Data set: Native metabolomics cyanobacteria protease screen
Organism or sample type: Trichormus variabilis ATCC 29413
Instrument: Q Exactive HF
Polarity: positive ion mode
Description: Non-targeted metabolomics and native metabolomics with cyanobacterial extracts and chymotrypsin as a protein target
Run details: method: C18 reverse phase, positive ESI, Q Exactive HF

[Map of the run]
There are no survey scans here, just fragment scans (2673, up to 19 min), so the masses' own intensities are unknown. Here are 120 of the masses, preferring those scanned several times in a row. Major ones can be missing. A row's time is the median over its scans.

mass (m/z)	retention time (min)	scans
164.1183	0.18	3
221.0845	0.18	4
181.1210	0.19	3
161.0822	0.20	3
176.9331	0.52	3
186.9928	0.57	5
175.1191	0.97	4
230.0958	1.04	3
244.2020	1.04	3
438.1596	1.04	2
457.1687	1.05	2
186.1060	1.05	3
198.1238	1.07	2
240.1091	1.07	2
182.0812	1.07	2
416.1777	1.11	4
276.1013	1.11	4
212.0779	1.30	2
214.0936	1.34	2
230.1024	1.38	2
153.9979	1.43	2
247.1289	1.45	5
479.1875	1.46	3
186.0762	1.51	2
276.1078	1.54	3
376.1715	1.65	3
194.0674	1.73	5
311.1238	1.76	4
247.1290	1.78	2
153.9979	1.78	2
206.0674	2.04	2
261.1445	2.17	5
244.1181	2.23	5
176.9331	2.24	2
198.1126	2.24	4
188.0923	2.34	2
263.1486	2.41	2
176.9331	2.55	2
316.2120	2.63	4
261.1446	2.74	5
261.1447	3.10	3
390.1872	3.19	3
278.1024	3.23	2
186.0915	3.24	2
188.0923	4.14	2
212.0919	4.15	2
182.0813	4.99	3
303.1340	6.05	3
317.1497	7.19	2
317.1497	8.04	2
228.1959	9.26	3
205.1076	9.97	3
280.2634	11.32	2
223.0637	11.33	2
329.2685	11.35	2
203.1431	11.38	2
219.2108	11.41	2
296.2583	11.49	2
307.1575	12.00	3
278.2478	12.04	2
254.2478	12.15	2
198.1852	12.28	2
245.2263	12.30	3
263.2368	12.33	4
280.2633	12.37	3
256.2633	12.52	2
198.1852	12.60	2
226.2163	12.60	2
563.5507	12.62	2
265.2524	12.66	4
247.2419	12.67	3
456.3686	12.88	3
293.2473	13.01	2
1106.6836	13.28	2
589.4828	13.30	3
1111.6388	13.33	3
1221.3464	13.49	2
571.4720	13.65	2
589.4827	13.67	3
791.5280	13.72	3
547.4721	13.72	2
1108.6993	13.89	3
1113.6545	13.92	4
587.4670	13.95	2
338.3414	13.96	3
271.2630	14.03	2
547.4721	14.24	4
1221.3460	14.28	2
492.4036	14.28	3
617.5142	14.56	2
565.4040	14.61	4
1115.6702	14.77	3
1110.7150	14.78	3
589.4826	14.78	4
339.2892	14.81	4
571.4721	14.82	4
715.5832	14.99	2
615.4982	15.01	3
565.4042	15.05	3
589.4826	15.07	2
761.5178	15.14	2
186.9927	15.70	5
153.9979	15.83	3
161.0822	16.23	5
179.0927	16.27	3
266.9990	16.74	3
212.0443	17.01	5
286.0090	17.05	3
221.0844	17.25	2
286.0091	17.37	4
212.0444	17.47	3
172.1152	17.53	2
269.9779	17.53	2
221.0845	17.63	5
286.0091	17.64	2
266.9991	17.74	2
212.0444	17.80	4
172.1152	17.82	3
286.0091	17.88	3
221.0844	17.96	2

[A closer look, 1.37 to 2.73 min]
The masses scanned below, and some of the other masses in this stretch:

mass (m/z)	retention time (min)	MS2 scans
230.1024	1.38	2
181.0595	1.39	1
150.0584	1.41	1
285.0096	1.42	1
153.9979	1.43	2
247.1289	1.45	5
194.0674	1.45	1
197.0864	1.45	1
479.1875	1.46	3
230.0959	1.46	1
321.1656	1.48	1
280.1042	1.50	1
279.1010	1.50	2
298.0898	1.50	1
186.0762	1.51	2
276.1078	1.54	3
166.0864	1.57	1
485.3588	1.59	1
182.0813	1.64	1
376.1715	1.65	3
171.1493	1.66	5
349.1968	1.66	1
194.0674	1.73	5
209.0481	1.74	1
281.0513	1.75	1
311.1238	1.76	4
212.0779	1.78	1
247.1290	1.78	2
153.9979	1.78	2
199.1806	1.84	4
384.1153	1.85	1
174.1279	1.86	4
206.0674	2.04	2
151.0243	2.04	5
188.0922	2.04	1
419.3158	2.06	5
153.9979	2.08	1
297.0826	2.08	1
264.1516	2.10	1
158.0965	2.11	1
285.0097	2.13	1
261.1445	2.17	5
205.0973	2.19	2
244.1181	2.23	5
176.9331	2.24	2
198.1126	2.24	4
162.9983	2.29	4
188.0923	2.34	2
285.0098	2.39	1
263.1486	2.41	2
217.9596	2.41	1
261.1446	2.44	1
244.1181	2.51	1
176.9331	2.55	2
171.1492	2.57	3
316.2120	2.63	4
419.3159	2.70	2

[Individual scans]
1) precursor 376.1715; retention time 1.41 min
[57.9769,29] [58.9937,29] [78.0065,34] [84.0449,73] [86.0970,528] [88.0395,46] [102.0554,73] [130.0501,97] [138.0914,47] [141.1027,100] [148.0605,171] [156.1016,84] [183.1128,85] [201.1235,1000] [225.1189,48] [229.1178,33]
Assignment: Ion C15H26N3O8+, likely [M+H]+ of C15H25N3O8; structure open. Estimated probability 0.96.
Assigned peaks:
201.1235: C9H17N2O3+
183.1128: C9H15N2O2+
156.1016: C8H14NO2+
148.0605: C5H10NO4+
141.1027: C7H13N2O+
138.0914: C8H12NO+
130.0501: C5H8NO3+
102.0554: C4H8NO2+
88.0395: C3H6NO2+
86.0970: C5H12N+
84.0449: C4H6NO+
Ranked candidates for C15H25N3O8 [M+H]+:
Asp-Ile-Glu, CCC(C)C(NC(=O)C(N)CC(=O)O)C(=O)NC(CCC(=O)O)C(=O)O (0.07)
Asp-Leu-Glu, CC(C)CC(NC(=O)C(N)CC(=O)O)C(=O)NC(CCC(=O)O)C(=O)O (0.05)
something else (0.88)

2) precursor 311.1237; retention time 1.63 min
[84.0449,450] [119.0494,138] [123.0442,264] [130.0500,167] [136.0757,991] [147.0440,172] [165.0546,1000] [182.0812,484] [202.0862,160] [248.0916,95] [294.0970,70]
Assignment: Putatively Glutamyltyrosine (C14H18N2O6, [M+H]+): NC(CCC(=O)NC(Cc1ccc(O)cc1)C(=O)O)C(=O)O. (Organic acids and derivatives / Carboxylic acids and derivatives).
Assigned peaks:
248.0916: C13H14NO4+ (CH5NO2 lost)
202.0862: C12H12NO2+
182.0812: C9H12NO3+ from *NC(Cc1ccc(O)cc1)C(=O)O
165.0546: C9H9O3+ from *C(Cc1ccc(O)cc1)C(=O)O
147.0440: C9H7O2+
136.0757: C8H10NO+ tyrosine immonium
130.0500: C5H8NO3+ from *C(=O)CCC(N)C(=O)O
123.0442: C7H7O2+
119.0494: C8H7O+
84.0449: C4H6NO+

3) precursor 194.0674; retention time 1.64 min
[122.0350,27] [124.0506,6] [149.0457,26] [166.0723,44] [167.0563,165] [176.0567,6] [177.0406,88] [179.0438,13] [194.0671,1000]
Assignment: Ion C7H8N5O2+, likely [M+H]+ of C7H7N5O2; structure open. Estimated probability 1.00. Likely class: Pteridines and derivatives.
Assigned peaks:
194.0671: C7H8N5O2+ (precursor)
177.0406: C7H5N4O2+ (NH3 lost)
167.0563: C6H7N4O2+ (HCN lost)
166.0723: C6H8N5O+ (CO lost)
149.0457: C6H5N4O+ (CH3NO lost)
122.0350: C5H4N3O+ (C2H4N2O lost)
Ranked candidates for C7H7N5O2 [M+H]+:
6-(hydroxymethyl)-2-imino-1H-pteridin-4-ol, N=c1nc(O)c2nc(CO)cnc2[nH]1 (0.43)
2-amino-3-methyl-5H-pteridine-4,6-dione, Cn1c(N)nc2ncc(=O)[nH]c2c1=O (0.08)
2-amino-7-methyl-3,5-dihydropteridine-4,6-dione, Cc1nc2[nH]c(=N)nc(O)c2[nH]c1=O (0.05)
2-amino-3-methyl-8H-pteridine-4,7-dione, Cn1c(N)nc2[nH]c(=O)cnc2c1=O (0.03)
something else (0.41)

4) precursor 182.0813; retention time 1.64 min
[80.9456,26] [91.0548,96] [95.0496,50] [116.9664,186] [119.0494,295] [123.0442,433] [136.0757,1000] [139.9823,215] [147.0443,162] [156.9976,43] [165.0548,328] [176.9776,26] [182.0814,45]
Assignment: C9H11NO3, seen as [M+H]+. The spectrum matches Tyrosine, NC(Cc1ccc(O)cc1)C(=O)O (MSI level 2). (Organic acids and derivatives > Carboxylic acids and derivatives).
Assigned peaks:
182.0814: C9H12NO3+ (precursor)
165.0548: C9H9O3+ (NH3 lost)
147.0443: C9H7O2+ (H2O + NH3 lost)
136.0757: C8H10NO+ (CH2O2 lost)
123.0442: C7H7O2+ (C2H5NO lost)
119.0494: C8H7O+ (CH5NO2 lost)
95.0496: C6H7O+ (C3H5NO2 lost)
91.0548: C7H7+ (C2H5NO3 lost)

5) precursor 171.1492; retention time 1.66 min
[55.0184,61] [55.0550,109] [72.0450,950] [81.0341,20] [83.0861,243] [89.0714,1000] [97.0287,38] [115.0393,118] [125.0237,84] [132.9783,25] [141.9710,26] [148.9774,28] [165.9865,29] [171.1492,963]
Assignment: Ion C9H19N2O+, likely [M+H]+ of C9H18N2O; structure open. Estimated probability 0.89.
Assigned peaks:
171.1492: C9H19N2O+ (precursor)
89.0714: C3H9N2O+ (C6H10 lost)
83.0861: C6H11+ (C3H8N2O lost)
72.0450: C3H6NO+ (C6H13N lost)
55.0550: C4H7+
55.0184: C3H3O+
Ranked candidates for C9H18N2O [M+H]+:
3-Cyclohexyl-1,1-dimethylurea, CN(C)C(=O)NC1CCCCC1 (0.28)
something else (0.72)

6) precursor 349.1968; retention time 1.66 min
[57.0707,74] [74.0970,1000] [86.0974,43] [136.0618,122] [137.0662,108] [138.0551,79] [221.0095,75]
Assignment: Low-mass fragments fit 138.0551 C7H8NO2+, 136.0618 C5H6N5+, 74.0970 C4H12N+. Ranked ion formulas (unconfirmed): C15H29N2O7+, score 0.15. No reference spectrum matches.

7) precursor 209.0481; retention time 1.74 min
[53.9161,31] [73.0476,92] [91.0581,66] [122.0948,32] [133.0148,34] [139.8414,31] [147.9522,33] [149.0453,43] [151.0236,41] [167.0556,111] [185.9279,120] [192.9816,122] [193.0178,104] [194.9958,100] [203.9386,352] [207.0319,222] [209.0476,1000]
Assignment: Likely inorganic or metal-containing ion. A better scan would help confirm this. Estimated probability 0.78.

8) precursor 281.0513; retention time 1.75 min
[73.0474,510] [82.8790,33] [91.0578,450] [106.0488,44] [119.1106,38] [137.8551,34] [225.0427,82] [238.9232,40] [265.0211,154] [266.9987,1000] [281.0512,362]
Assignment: Likely siloxane background ion. Estimated probability 0.95.

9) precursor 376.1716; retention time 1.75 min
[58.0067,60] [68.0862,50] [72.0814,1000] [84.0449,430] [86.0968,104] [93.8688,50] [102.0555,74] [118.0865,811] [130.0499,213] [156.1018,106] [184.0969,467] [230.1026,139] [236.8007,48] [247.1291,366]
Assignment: Ion C15H26N3O8+, likely [M+H]+ of C15H25N3O8; structure open. Estimated probability 0.99. Likely class: Carboxylic acids and derivatives.
Assigned peaks:
247.1291: C10H19N2O5+
230.1026: C10H16NO5+
184.0969: C9H14NO3+
156.1018: C8H14NO2+
130.0499: C5H8NO3+
118.0865: C5H12NO2+
102.0555: C4H8NO2+
86.0968: C5H12N+
84.0449: C4H6NO+
72.0814: C4H10N+
Ranked candidates for C15H25N3O8 [M+H]+:
CC(C)C(NC(=O)CCC(NC(=O)CCC(N)C(=O)O)C(=O)O)C(=O)O (in silico) (0.19)
something else (0.81)

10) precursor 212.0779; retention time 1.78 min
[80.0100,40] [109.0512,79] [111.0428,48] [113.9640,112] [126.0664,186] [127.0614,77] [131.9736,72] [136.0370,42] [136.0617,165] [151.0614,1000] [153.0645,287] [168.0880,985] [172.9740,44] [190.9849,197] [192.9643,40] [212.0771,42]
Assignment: Ion C7H10N5O3+, likely [M+H]+ of C7H9N5O3; structure open. Estimated probability 0.93.
Assigned peaks:
212.0771: C7H10N5O3+ (precursor)
168.0880: C6H10N5O+ (CO2 lost)
151.0614: C6H7N4O+ (CH3NO2 lost)
136.0617: C5H6N5+ (C2H4O3 lost)
127.0614: C4H7N4O+ (C3H3NO2 lost)
126.0664: C5H8N3O+ (C2H2N2O2 lost)
109.0512: C4H5N4+

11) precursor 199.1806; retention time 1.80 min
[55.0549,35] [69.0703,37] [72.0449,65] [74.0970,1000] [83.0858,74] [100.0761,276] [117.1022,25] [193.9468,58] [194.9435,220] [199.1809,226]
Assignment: Ion C11H23N2O+, likely [M+H]+ of C11H22N2O; structure open. Estimated probability 0.94. Likely class: Organic carbonic acids and derivatives.
Assigned peaks:
199.1809: C11H23N2O+ (precursor)
100.0761: C5H10NO+ (C6H13N lost)
83.0858: C6H11+
74.0970: C4H12N+
72.0449: C3H6NO+
Ranked candidates for C11H22N2O [M+H]+:
3-cyclohexyl-1,1-diethylurea, CCN(CC)C(=O)NC1CCCCC1 (0.20)
something else (0.80)

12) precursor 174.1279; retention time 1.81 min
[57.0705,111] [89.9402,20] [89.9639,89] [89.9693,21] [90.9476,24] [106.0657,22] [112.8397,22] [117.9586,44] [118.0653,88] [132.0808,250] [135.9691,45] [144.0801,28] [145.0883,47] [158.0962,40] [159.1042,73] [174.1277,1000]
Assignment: Tentatively 2,2,4-Trimethyl-1,2-dihydroquinoline, CC1=CC(C)(C)Nc2ccccc21 (C12H15N, [M+H]+). Estimated probability 0.64.
Assigned peaks:
174.1277: C12H16N+ (precursor)
159.1042: C11H13N+•
158.0962: C11H12N+ (CH4 lost)
145.0883: C10H11N+•
132.0808: C9H10N+ (C3H6 lost)
118.0653: C8H8N+ (C4H8 lost)
106.0657: C7H8N+ (C5H8 lost)
57.0705: C4H9+
Ranked candidates for C12H15N [M+H]+:
2,2,4-Trimethyl-1,2-dihydroquinoline, CC1=CC(C)(C)Nc2ccccc21 (0.64)
3-tert-butyl-1H-indole, CC(C)(C)c1c[nH]c2ccccc12 (0.06)
2-tert-butyl-3H-indole, CC(C)(C)C1=Nc2ccccc2C1 (0.04)
something else (0.26)

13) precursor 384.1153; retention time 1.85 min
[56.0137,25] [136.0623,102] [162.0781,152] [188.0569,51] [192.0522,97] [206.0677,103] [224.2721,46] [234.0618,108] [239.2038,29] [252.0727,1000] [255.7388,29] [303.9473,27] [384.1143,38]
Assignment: [M+H]+, C14H17N5O8, O=C(O)CC(Nc1ncnc2c1ncn2C1OC(CO)C(O)C1O)C(=O)O, S-N6-succinyladenosine [level 2]. Compound class: Nucleosides, nucleotides, and analogues / Purine nucleosides.
Assigned peaks:
384.1143: C14H18N5O8+ (precursor)
234.0618: C8H12NO7+
206.0677: C8H8N5O2+
192.0522: C7H6N5O2+
162.0781: C7H8N5+
136.0623: C5H6N5+ protonated adenine

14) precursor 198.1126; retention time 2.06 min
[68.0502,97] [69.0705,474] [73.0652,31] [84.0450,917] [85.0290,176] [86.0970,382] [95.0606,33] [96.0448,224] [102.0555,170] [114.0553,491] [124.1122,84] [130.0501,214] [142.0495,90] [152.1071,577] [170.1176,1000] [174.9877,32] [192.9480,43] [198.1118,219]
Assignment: Ion formula C10H16NO3+; adduct and structure open. Estimated probability 1.00. Likely class: Carboxylic acids and derivatives.
Assigned peaks:
198.1118: C10H16NO3+ (precursor)
170.1176: C9H16NO2+ (CO lost)
152.1071: C9H14NO+ (CH2O2 lost)
142.0495: C6H8NO3+ (C4H8 lost)
130.0501: C5H8NO3+ (C5H8 lost)
124.1122: C8H14N+ (C2H2O3 lost)
114.0553: C5H8NO2+ (C5H8O lost)
102.0555: C4H8NO2+ (C6H8O lost)
96.0448: C5H6NO+
86.0970: C5H12N+
85.0290: C4H5O2+
84.0450: C4H6NO+
69.0705: C5H9+
68.0502: C4H6N+

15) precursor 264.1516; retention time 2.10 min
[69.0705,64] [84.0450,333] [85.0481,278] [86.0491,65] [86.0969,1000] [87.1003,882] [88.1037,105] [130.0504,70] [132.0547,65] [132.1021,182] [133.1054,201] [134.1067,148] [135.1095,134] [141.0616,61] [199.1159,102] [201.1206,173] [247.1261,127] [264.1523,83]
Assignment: Neutral losses: NH3 to 247.1261, C5H7NO3 to 135.1095. Low-mass fragments fit 86.0969 C5H12N+, 69.0705 C5H9+. Formula: undetermined. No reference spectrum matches.

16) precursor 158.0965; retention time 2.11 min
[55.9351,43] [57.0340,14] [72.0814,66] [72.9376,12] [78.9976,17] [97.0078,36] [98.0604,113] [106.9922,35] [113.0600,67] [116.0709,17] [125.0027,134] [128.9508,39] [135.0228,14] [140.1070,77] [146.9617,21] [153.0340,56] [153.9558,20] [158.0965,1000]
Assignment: Formula: undetermined. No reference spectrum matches.

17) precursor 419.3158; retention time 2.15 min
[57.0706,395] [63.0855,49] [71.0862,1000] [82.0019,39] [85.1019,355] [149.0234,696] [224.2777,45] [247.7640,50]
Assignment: Low-mass fragments fit 149.0234 C8H5O3+, 85.1019 C6H13+, 71.0862 C5H11+. Formula: undetermined. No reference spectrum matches.

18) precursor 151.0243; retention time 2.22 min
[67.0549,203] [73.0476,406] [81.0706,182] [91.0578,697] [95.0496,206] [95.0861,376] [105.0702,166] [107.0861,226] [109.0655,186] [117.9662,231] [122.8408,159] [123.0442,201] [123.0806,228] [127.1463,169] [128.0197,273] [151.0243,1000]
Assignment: Formula: undetermined. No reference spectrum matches.

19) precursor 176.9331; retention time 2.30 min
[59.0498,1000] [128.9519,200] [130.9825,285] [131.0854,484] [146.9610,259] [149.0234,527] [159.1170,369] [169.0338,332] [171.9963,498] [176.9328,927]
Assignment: Formula: undetermined. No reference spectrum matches.

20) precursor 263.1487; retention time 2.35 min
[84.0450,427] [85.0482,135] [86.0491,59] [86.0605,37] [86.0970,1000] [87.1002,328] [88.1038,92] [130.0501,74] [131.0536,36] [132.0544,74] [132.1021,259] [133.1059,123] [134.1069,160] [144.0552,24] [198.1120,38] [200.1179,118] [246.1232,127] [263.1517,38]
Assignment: Neutral losses: NH3 to 246.1232, C5H7NO3 to 134.1069. Low-mass fragments fit 132.1021 C6H14NO2+, 86.0970 C5H12N+, 84.0450 C4H6NO+. Formula: undetermined. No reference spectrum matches.

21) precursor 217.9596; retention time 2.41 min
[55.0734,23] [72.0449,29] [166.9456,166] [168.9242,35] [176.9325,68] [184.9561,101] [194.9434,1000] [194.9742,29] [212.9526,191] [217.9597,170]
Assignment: Likely inorganic or metal-containing ion. Estimated probability 0.80.

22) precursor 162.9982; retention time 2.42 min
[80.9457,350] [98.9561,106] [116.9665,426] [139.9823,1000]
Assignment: Likely inorganic or metal-containing ion. Estimated probability 0.80.

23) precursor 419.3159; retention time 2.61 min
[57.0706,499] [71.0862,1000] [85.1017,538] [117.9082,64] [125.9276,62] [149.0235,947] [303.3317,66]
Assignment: Ranked ion formulas (unconfirmed): C26H43O4+, score 0.73. Top candidate: [M+H]+ of C26H42O4. If C26H43O4+: assigned ions: 149.0235 C8H5O3+, 85.1017 C6H13+, 71.0862 C5H11+, 57.0706 C4H9+. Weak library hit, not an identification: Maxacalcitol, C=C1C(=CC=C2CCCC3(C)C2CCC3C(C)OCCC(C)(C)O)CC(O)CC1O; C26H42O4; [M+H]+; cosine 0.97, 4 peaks.

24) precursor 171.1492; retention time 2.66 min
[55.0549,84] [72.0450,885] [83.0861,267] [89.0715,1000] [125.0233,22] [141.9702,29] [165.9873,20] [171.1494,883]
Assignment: Ion C9H19N2O+, likely [M+H]+ of C9H18N2O; structure open. Estimated probability 0.90.
Assigned peaks:
171.1494: C9H19N2O+ (precursor)
89.0715: C3H9N2O+ (C6H10 lost)
83.0861: C6H11+ (C3H8N2O lost)
72.0450: C3H6NO+ (C6H13N lost)
55.0549: C4H7+
Ranked candidates for C9H18N2O [M+H]+:
3-Cyclohexyl-1,1-dimethylurea, CN(C)C(=O)NC1CCCCC1 (0.28)
something else (0.72)

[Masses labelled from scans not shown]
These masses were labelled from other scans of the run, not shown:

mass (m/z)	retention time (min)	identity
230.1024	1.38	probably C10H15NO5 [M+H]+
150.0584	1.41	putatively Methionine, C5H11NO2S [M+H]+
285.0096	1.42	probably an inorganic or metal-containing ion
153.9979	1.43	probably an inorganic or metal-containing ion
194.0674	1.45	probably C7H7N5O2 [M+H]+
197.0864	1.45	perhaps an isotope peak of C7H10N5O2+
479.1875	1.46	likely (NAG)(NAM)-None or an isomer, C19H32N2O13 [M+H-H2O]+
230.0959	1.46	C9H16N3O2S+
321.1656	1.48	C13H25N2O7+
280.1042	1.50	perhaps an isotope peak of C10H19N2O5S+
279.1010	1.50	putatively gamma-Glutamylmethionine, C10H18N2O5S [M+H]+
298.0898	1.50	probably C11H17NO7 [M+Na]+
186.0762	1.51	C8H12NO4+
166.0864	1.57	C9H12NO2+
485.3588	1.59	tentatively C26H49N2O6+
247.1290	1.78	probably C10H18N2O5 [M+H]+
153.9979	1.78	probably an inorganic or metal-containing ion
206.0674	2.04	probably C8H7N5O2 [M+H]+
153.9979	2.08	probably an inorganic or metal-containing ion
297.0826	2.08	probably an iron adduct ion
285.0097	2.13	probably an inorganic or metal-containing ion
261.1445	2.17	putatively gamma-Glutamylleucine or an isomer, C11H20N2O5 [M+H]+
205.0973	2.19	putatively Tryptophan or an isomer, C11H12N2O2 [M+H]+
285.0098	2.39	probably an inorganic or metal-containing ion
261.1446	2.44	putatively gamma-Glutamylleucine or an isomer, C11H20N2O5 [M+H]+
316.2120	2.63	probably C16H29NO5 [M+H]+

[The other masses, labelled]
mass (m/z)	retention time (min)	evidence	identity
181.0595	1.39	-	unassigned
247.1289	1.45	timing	probably [M+NH4]+ of the molecule that gives 230.1024 (C10H15NO5)
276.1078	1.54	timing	probably [M+H]+ of the molecule that gives 298.0898 (C11H17NO7)
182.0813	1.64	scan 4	putatively Tyrosine, C9H11NO3 [M+H]+
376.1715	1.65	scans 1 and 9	probably C15H25N3O8 [M+H]+
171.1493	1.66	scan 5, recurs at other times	probably C9H18N2O [M+H]+ (perhaps background, or a peak's tail)
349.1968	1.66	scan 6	unassigned
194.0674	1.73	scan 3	probably C7H7N5O2 [M+H]+
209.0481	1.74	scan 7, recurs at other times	probably an inorganic or metal-containing ion (perhaps background, or a peak's tail)
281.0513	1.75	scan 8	probably a siloxane background ion
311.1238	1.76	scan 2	putatively Glutamyltyrosine, C14H18N2O6 [M+H]+
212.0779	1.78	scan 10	probably C7H9N5O3 [M+H]+
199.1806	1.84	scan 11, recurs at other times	probably C11H22N2O [M+H]+ (perhaps background, or a peak's tail)
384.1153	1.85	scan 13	putatively S-N6-succinyladenosine, C14H17N5O8 [M+H]+
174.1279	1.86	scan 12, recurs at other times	tentatively 2,2,4-Trimethyl-1,2-dihydroquinoline, C12H15N [M+H]+, usually a lab contaminant (perhaps background, or a peak's tail)
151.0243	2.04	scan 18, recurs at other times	unassigned (perhaps background, or a peak's tail)
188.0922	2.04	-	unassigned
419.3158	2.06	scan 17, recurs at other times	unassigned (perhaps background, or a peak's tail)
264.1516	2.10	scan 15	unassigned
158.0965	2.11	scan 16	unassigned
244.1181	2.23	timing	probably [M+H-NH3]+ of the molecule that gives 261.1445 (putatively gamma-Glutamylleucine or an isomer)
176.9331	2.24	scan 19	unassigned
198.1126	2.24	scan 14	C10H16NO3+
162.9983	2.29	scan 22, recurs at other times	probably an inorganic or metal-containing ion (perhaps background, or a peak's tail)
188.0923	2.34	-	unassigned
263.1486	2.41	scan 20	unassigned
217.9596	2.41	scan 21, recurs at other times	probably an inorganic or metal-containing ion (perhaps background, or a peak's tail)
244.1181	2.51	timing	probably [M+H-NH3]+ of the molecule that gives 261.1446 (putatively gamma-Glutamylleucine or an isomer)
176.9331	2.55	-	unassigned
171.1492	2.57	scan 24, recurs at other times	probably C9H18N2O [M+H]+ (perhaps background, or a peak's tail)
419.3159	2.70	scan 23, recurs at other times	unassigned (perhaps background, or a peak's tail)

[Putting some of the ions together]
- At 1.38 min, 2 masses probably come from one molecule, C10H15NO5: 230.1024 [M+H]+ and 247.1289 [M+NH4]+.
- At 1.50 min, 2 masses probably come from one molecule, C11H17NO7: 298.0898 [M+Na]+ and 276.1078 [M+H]+.
- At 2.17 min, 2 masses probably come from one molecule, putatively gamma-Glutamylleucine or an isomer (C11H20N2O5): 261.1445 [M+H]+ and 244.1181 [M+H-NH3]+.
- At 2.44 min, 2 masses probably come from one molecule, putatively gamma-Glutamylleucine or an isomer (C11H20N2O5): 261.1446 [M+H]+ and 244.1181 [M+H-NH3]+.